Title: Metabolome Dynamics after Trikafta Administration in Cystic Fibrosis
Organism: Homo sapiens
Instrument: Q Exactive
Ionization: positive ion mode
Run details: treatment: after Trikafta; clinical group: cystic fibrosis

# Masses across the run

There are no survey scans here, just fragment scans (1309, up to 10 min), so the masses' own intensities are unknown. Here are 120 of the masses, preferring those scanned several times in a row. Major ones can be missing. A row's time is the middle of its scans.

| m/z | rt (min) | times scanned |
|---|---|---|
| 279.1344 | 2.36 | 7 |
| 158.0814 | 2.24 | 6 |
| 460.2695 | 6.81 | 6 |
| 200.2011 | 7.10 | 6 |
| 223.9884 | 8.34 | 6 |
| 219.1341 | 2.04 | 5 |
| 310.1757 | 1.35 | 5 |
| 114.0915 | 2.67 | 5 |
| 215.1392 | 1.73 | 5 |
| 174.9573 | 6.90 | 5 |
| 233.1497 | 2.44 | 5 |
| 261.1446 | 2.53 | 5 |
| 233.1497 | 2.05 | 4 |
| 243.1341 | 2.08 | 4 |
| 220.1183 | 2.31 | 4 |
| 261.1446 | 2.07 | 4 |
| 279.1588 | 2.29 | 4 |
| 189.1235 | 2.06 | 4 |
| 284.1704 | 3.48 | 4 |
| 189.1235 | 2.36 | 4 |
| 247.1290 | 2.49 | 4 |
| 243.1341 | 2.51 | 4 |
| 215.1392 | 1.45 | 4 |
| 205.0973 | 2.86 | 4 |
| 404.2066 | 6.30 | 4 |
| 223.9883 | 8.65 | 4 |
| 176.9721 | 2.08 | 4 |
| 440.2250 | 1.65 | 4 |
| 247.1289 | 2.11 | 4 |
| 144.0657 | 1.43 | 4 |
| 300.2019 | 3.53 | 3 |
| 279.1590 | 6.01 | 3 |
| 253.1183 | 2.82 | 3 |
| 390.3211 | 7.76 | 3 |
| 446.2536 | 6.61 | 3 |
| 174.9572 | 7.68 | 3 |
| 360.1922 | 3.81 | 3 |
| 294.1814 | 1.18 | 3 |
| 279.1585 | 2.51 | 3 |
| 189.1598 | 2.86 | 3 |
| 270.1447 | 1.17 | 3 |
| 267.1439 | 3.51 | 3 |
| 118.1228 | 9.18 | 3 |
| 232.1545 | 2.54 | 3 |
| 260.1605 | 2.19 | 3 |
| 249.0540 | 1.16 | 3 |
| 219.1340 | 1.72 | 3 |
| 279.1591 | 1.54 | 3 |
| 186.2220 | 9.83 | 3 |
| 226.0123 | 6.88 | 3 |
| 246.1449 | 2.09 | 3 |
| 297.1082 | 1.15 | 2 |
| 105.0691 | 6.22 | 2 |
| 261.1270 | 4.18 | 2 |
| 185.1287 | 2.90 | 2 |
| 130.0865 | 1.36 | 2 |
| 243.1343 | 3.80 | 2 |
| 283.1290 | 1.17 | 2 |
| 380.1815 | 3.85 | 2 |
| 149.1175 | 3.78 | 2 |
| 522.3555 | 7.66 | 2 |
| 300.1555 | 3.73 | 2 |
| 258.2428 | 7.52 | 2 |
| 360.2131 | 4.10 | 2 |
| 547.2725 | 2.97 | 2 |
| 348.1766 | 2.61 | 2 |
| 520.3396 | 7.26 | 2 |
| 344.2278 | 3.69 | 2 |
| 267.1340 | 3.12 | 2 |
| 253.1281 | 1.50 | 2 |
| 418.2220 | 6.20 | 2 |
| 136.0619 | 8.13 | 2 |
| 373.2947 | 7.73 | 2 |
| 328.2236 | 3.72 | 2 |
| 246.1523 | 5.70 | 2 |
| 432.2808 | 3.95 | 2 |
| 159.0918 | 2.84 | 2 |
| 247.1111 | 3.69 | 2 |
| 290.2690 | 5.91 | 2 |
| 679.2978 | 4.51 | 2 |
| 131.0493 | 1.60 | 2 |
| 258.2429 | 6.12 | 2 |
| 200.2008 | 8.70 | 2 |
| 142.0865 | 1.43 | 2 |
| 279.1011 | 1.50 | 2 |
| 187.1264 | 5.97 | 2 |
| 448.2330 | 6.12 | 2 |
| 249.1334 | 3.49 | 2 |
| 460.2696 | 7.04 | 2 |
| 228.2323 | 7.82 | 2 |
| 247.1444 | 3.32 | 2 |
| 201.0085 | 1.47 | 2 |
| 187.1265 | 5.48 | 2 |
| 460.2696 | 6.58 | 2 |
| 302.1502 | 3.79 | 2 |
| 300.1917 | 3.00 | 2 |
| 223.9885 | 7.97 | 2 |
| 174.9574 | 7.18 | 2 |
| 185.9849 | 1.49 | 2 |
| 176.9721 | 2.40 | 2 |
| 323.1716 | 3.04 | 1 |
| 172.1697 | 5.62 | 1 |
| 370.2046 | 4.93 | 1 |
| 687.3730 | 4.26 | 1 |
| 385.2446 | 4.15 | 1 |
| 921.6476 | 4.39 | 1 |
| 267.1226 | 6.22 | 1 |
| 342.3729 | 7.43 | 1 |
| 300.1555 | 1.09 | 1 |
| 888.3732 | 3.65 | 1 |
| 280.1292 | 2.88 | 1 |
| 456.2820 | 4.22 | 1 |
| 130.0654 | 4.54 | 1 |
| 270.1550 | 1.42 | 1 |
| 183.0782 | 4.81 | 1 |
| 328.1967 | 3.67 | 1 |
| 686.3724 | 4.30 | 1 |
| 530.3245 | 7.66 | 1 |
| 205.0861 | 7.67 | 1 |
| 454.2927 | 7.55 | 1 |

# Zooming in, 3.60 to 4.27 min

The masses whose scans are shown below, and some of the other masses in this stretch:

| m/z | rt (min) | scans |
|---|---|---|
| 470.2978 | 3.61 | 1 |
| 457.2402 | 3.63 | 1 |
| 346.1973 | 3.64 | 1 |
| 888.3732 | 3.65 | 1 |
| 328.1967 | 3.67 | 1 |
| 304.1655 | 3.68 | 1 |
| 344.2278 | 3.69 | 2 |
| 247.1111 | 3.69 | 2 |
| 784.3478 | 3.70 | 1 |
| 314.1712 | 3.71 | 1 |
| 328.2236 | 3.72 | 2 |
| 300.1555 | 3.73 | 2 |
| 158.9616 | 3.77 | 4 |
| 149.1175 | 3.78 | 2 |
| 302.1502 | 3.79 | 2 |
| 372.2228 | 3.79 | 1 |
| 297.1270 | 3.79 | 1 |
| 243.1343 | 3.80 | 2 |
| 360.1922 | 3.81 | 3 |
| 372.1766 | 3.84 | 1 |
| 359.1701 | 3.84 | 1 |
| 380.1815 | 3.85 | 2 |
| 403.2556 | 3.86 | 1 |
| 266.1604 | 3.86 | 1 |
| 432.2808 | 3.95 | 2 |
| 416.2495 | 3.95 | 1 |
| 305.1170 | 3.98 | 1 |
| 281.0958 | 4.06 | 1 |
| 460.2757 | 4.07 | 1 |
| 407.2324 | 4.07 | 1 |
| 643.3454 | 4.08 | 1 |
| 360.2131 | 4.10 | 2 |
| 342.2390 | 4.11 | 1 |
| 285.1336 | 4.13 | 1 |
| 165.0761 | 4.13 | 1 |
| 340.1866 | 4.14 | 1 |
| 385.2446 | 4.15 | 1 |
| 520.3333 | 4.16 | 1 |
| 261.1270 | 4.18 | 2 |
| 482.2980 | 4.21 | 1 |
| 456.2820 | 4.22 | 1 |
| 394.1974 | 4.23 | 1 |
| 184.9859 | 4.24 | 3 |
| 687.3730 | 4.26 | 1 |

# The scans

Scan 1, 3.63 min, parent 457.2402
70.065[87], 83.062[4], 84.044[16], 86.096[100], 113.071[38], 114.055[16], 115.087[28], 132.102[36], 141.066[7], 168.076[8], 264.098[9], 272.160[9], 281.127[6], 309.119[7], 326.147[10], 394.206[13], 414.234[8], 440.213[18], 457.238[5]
Tentative composition C19H33N6O7+. (p = 0.78).
Fragment ions:
m/z 457.238 precursor
m/z 440.213 C19H30N5O7+ loss of NH3
m/z 414.234 C18H32N5O6+ loss of HNCO
m/z 309.119 C13H17N4O5+
m/z 272.160 C12H22N3O4+
m/z 264.098 C12H14N3O4+
m/z 168.076 C7H10N3O2+
m/z 141.066 C6H9N2O2+
m/z 132.102 C6H14NO2+
m/z 115.087 C5H11N2O+
m/z 114.055 C5H8NO2+
m/z 113.071 C5H9N2O+
m/z 86.096 C5H12N+
m/z 84.044 C4H6NO+
m/z 70.065 C4H8N+

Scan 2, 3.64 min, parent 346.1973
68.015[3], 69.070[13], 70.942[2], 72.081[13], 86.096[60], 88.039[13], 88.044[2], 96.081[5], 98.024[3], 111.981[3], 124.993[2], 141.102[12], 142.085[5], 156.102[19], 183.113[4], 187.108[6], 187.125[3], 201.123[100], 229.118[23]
Tentatively Asp-Leu-Val, CC(C)CC(NC(=O)C(N)CC(=O)O)C(=O)NC(C(=O)O)C(C)C or a related isomer (C15H27N3O6, [M+H]+). (p = 0.52).
Chance of each structure for C15H27N3O6 [M+H]+:
Asp-Leu-Val, CC(C)CC(NC(=O)C(N)CC(=O)O)C(=O)NC(C(=O)O)C(C)C: 8%
Asp-Ile-Val, CCC(C)C(NC(=O)C(N)CC(=O)O)C(=O)NC(C(=O)O)C(C)C: 7%
something else: 85%
Fragment ions:
m/z 229.118 C10H17N2O4+
m/z 201.123 C9H17N2O3+
m/z 187.108 C8H15N2O3+
m/z 183.113 C9H15N2O2+
m/z 156.102 C8H14NO2+
m/z 141.102 C7H13N2O+
m/z 96.081 C6H10N+
m/z 88.039 C3H6NO2+
m/z 86.096 C5H12N+
m/z 72.081 C4H10N+
m/z 69.070 C5H9+

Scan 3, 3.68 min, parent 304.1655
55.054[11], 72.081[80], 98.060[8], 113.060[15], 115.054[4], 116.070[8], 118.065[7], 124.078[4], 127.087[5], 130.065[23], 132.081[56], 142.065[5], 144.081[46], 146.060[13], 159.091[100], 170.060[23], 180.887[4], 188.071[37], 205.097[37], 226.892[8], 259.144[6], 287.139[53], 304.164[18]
[M+H]+ of C16H21N3O3; probably Val-trp, CC(C)C(N)C(=O)NC(Cc1c[nH]c2ccccc12)C(=O)O or a near isomer. (p = 0.73). Class: Carboxylic acids and derivatives.
Fragment ions:
m/z 304.164 precursor
m/z 287.139 C16H19N2O3+ loss of NH3
m/z 259.144 C15H19N2O2+ loss of CH3NO
m/z 205.097 C11H13N2O2+ loss of C5H9NO
m/z 188.071 C11H10NO2+
m/z 170.060 C11H8NO+
m/z 159.091 C10H11N2+
m/z 146.060 C9H8NO+
m/z 144.081 C10H10N+
m/z 142.065 C10H8N+
m/z 132.081 C9H10N+
m/z 130.065 C9H8N+
m/z 127.087 C6H11N2O+
m/z 118.065 C8H8N+
m/z 116.070 C5H10NO2+
m/z 113.060 C6H9O2+
m/z 98.060 C5H8NO+
m/z 72.081 C4H10N+
m/z 55.054 C4H7+

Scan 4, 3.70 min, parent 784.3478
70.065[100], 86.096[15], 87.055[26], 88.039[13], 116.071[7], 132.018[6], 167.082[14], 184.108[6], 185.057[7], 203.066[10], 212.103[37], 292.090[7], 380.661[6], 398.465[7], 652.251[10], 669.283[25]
Fragments with one fitting formula: 167.082 C8H11N2O2+, 116.071 C5H10NO2+, 88.039 C3H6NO2+, 87.055 C3H7N2O+, 86.096 C5H12N+, 70.065 C4H8N+.

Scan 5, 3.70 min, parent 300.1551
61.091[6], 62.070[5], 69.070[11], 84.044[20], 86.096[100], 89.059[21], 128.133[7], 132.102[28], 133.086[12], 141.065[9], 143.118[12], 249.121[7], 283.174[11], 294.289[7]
Ion C13H22N3O5+, likely [M+H]+ of C13H21N3O5; structure open. (p = 0.83).
Chance of each structure for C13H21N3O5 [M+H]+:
CC(C)CC(NC(=O)CNC(=O)C1CCC(=O)N1)C(=O)O (in silico): 15%
something else: 85%
Fragment ions:
m/z 143.118 C7H15N2O+
m/z 141.065 C6H9N2O2+
m/z 133.086 C6H13O3+
m/z 132.102 C6H14NO2+
m/z 89.059 C4H9O2+
m/z 86.096 C5H12N+
m/z 84.044 C4H6NO+
m/z 69.070 C5H9+

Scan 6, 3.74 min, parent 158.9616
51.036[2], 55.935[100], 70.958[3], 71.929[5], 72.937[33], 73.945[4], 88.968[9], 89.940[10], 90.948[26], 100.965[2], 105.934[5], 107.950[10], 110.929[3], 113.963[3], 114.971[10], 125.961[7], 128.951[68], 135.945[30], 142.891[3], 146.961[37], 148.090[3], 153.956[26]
Reads as salt cluster ion. (p = 0.80)

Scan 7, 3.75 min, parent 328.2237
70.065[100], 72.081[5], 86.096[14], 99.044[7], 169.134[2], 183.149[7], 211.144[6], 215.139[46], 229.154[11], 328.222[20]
Ion C16H30N3O4+, likely [M+H]+ of C16H29N3O4; structure open. (p = 0.98).
Chance of each structure for C16H29N3O4 [M+H]+:
Ile-Pro-Val, CCC(C)C(N)C(=O)N1CCCC1C(=O)NC(C(=O)O)C(C)C: 28%
Leu-Pro-Val, CC(C)CC(N)C(=O)N1CCCC1C(=O)NC(C(=O)O)C(C)C: 10%
CCC(C)C(NC(=O)C1CCCN1C(=O)C(N)C(C)C)C(=O)O: 3%
something else: 59%
Fragment ions:
m/z 328.222 precursor
m/z 229.154 C11H21N2O3+ loss of C5H9NO
m/z 215.139 C10H19N2O3+
m/z 211.144 C11H19N2O2+
m/z 183.149 C10H19N2O+
m/z 99.044 C5H7O2+
m/z 86.096 C5H12N+
m/z 72.081 C4H10N+
m/z 70.065 C4H8N+

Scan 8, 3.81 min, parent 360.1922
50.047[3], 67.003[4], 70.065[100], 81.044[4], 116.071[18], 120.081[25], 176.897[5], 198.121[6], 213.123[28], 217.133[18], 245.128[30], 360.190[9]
[M+H]+ of C19H25N3O4; probably Phe-Pro-Pro, NC(Cc1ccccc1)C(=O)N1CCCC1C(=O)N1CCCC1C(=O)O or a near isomer. (p = 0.73). Class: Polypeptides.
Fragment ions:
m/z 360.190 precursor
m/z 245.128 C14H17N2O2+
m/z 217.133 C13H17N2O+
m/z 213.123 C10H17N2O3+
m/z 120.081 C8H10N+
m/z 116.071 C5H10NO2+
m/z 70.065 C4H8N+

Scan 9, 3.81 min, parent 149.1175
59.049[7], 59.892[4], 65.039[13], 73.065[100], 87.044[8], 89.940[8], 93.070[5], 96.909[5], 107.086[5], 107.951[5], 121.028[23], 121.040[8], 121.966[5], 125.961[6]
Ion C7H17O3+, likely [M+H]+ of C7H16O3; structure open. (p = 0.76). Class: Organooxygen compounds.
Fragment ions:
m/z 87.044 C4H7O2+
m/z 73.065 C4H9O+ loss of C3H8O2
m/z 65.039 C5H5+
m/z 59.049 C3H7O+ loss of C4H10O2

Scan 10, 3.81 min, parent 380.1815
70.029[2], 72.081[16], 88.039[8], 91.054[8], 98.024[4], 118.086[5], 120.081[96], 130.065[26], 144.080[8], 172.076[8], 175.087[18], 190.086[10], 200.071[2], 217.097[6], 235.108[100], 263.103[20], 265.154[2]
Tentatively Asp-Phe-Val, CC(C)C(NC(=O)C(Cc1ccccc1)NC(=O)C(N)CC(=O)O)C(=O)O or a related isomer (C18H25N3O6, [M+H]+). (p = 0.66). Class: Polypeptides.
Fragment ions:
m/z 263.103 C13H15N2O4+
m/z 235.108 C12H15N2O3+
m/z 217.097 C12H13N2O2+
m/z 190.086 C11H12NO2+
m/z 175.087 C10H11N2O+
m/z 172.076 C11H10NO+
m/z 144.080 C10H10N+
m/z 130.065 C9H8N+
m/z 120.081 C8H10N+
m/z 118.086 C5H12NO2+
m/z 91.054 C7H7+
m/z 88.039 C3H6NO2+
m/z 72.081 C4H10N+

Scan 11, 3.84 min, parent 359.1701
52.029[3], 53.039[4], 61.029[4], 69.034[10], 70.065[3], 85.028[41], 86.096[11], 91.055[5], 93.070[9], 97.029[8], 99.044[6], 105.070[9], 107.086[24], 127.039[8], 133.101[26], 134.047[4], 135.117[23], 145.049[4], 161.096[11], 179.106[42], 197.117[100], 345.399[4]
Precursor loses C6H10O5 to 197.117, C6H12O6 to 179.106. Fragments with one fitting formula: 135.117 C10H15+, 133.101 C10H13+, 127.039 C6H7O3+, 107.086 C8H11+, 105.070 C8H9+, 99.044 C5H7O2+, 97.029 C5H5O2+, 93.070 C7H9+, 86.096 C5H12N+, 85.028 C4H5O2+, 69.034 C4H5O+.

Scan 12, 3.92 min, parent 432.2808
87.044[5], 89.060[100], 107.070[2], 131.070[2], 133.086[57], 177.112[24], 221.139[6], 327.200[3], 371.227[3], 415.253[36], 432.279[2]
Likely Nonaethylene glycol, OCCOCCOCCOCCOCCOCCOCCOCCOCCO (C18H38O10, [M+NH4]+). (p = 0.88). Class: Organooxygen compounds.
Chance of each structure for C18H38O10 [M+NH4]+:
Nonaethylene glycol, OCCOCCOCCOCCOCCOCCOCCOCCOCCO: 88%
something else: 12%
Fragment ions:
m/z 432.279 precursor
m/z 415.253 C18H39O10+ loss of NH3
m/z 221.139 C10H21O5+ (*CCOCCOCCOCCOCCO)
m/z 177.112 C8H17O4+ (*CCOCCOCCOCCO)
m/z 133.086 C6H13O3+ (*CCOCCOCCO)
m/z 89.060 C4H9O2+ (*CCOCCO)
m/z 87.044 C4H7O2+

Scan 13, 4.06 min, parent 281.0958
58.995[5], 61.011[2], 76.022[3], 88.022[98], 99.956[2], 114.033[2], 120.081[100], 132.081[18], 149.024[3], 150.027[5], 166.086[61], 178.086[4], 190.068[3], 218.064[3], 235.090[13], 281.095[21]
[M+H]+ of C13H16N2O3S; probably 3-phenyl-2-(1,3-thiazolidine-4-carbonylamino)propanoic acid, O=C(O)C(Cc1ccccc1)NC(=O)C1CSCN1 or a near isomer. (p = 0.70). Class: Carboxylic acids and derivatives.
Fragment ions:
m/z 281.095 precursor
m/z 235.090 C12H15N2OS+ loss of CH2O2
m/z 166.086 C9H12NO2+
m/z 132.081 C9H10N+
m/z 120.081 C8H10N+
m/z 88.022 C3H6NS+
m/z 58.995 C2H3S+

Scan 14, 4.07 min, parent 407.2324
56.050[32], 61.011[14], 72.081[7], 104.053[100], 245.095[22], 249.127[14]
Tentative composition C17H35N4O5S+. (p = 0.62).
Fragment ions:
m/z 249.127 C10H21N2O3S+
m/z 245.095 C10H17N2O3S+
m/z 104.053 C4H10NS+
m/z 72.081 C4H10N+
m/z 61.011 C2H5S+
m/z 56.050 C3H6N+

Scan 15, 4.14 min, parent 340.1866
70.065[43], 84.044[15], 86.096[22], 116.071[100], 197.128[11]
Tentatively CCC(C)C(NC(=O)C1CCC(=O)N1)C(=O)N1CCCC1C(=O)O or a related isomer (C16H25N3O5, [M+H]+). (p = 0.60).
Fragment ions:
m/z 197.128 C10H17N2O2+
m/z 116.071 C5H10NO2+
m/z 86.096 C5H12N+
m/z 84.044 C4H6NO+
m/z 70.065 C4H8N+

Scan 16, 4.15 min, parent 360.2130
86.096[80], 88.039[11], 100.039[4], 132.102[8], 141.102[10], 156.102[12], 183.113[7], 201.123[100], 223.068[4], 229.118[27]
Ion C16H30N3O6+, likely [M+H]+ of C16H29N3O6; structure open. (p = 0.99). Class: Polypeptides.
Chance of each structure for C16H29N3O6 [M+H]+:
Asp-Ile-Ile, CCC(C)C(NC(=O)C(NC(=O)C(N)CC(=O)O)C(C)CC)C(=O)O: 11%
Asp-Leu-Ile, CCC(C)C(NC(=O)C(CC(C)C)NC(=O)C(N)CC(=O)O)C(=O)O: 8%
Asp-Leu-Leu, CC(C)CC(NC(=O)C(CC(C)C)NC(=O)C(N)CC(=O)O)C(=O)O: 7%
Asp-Ile-Leu, CCC(C)C(NC(=O)C(N)CC(=O)O)C(=O)NC(CC(C)C)C(=O)O: 7%
something else: 67%
Fragment ions:
m/z 229.118 C10H17N2O4+
m/z 201.123 C9H17N2O3+
m/z 183.113 C9H15N2O2+
m/z 156.102 C8H14NO2+
m/z 141.102 C7H13N2O+
m/z 132.102 C6H14NO2+
m/z 100.039 C4H6NO2+
m/z 88.039 C3H6NO2+
m/z 86.096 C5H12N+

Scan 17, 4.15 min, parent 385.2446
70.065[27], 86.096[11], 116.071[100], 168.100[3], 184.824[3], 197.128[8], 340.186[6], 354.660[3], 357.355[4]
Ion C18H33N4O5+, likely [M+H]+ of C18H32N4O5; structure open. (p = 0.87).
Fragment ions:
m/z 340.186 C16H26N3O5+ loss of C2H7N
m/z 197.128 C10H17N2O2+
m/z 116.071 C5H10NO2+
m/z 86.096 C5H12N+
m/z 70.065 C4H8N+

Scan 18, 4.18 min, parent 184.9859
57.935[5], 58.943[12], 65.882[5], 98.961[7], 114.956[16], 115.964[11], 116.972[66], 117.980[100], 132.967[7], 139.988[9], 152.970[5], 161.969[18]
Reads as inorganic or metal-containing ion. (p = 0.80)

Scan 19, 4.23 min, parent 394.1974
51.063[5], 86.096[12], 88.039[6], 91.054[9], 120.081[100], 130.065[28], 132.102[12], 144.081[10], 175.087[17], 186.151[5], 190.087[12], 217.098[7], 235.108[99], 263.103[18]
Ion C19H28N3O6+, likely [M+H]+ of C19H27N3O6; structure open. (p = 0.99). Class: Polypeptides.
Fragment ions:
m/z 263.103 C13H15N2O4+
m/z 235.108 C12H15N2O3+
m/z 217.098 C12H13N2O2+
m/z 190.087 C11H12NO2+
m/z 175.087 C10H11N2O+
m/z 144.081 C10H10N+
m/z 132.102 C6H14NO2+
m/z 130.065 C9H8N+
m/z 120.081 C8H10N+
m/z 91.054 C7H7+
m/z 88.039 C3H6NO2+
m/z 86.096 C5H12N+

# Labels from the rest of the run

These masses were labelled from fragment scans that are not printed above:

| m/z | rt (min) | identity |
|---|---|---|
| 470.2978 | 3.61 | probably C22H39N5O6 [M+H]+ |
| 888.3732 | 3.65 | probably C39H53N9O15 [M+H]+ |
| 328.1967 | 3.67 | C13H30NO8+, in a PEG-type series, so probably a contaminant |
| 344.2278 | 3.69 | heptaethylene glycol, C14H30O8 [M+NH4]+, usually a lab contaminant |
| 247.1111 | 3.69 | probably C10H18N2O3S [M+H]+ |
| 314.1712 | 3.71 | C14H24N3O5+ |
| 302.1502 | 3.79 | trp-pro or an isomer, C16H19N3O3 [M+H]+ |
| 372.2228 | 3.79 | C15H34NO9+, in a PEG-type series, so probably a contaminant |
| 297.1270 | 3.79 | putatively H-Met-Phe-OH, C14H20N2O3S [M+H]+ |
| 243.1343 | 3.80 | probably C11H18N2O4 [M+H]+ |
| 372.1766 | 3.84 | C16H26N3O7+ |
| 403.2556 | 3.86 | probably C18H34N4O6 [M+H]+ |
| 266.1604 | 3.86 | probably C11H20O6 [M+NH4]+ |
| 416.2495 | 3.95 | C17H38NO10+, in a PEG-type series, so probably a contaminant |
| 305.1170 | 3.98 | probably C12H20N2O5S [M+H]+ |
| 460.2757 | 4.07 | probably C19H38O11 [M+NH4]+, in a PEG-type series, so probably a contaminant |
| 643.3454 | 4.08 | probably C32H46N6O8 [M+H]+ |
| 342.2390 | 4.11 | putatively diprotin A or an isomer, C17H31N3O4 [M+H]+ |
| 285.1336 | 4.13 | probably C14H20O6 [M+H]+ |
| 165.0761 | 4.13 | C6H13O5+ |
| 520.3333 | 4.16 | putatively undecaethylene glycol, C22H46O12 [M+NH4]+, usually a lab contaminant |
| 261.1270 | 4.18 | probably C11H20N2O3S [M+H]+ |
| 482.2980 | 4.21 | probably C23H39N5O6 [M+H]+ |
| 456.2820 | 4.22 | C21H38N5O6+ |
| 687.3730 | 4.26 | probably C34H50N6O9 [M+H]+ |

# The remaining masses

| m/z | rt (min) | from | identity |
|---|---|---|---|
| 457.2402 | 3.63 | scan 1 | tentatively C19H33N6O7+ |
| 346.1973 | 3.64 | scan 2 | tentatively Asp-Leu-Val or an isomer, C15H27N3O6 [M+H]+ |
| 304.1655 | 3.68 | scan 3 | likely Val-trp or an isomer, C16H21N3O3 [M+H]+ |
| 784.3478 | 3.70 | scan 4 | no label |
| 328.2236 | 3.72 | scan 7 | probably C16H29N3O4 [M+H]+ |
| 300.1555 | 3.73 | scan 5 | probably C13H21N3O5 [M+H]+ |
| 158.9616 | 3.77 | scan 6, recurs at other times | probably a salt cluster ion (perhaps background, or a peak's tail) |
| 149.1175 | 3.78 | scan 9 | probably C7H16O3 [M+H]+ |
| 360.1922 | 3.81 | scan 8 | likely Phe-Pro-Pro or an isomer, C19H25N3O4 [M+H]+ |
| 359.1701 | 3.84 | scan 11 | no label |
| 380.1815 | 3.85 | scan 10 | tentatively Asp-Phe-Val or an isomer, C18H25N3O6 [M+H]+ |
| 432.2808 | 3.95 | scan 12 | likely Nonaethylene glycol, C18H38O10 [M+NH4]+, usually a lab contaminant |
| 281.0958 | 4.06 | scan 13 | likely 3-phenyl-2-(1,3-thiazolidine-4-carbonylamino)propanoic acid or an isomer, C13H16N2O3S [M+H]+ |
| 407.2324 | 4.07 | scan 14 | tentatively C17H35N4O5S+ |
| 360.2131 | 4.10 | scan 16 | probably C16H29N3O6 [M+H]+ |
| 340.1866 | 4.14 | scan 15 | tentatively CCC(C)C(NC(=O)C1CCC(=O)N1)C(=O)N1CCCC1C(=O)O or an isomer, C16H25N3O5 [M+H]+ |
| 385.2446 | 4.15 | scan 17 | probably C18H32N4O5 [M+H]+ |
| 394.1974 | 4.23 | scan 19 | probably C19H27N3O6 [M+H]+ |
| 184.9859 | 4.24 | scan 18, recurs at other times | probably an inorganic or metal-containing ion (perhaps background, or a peak's tail) |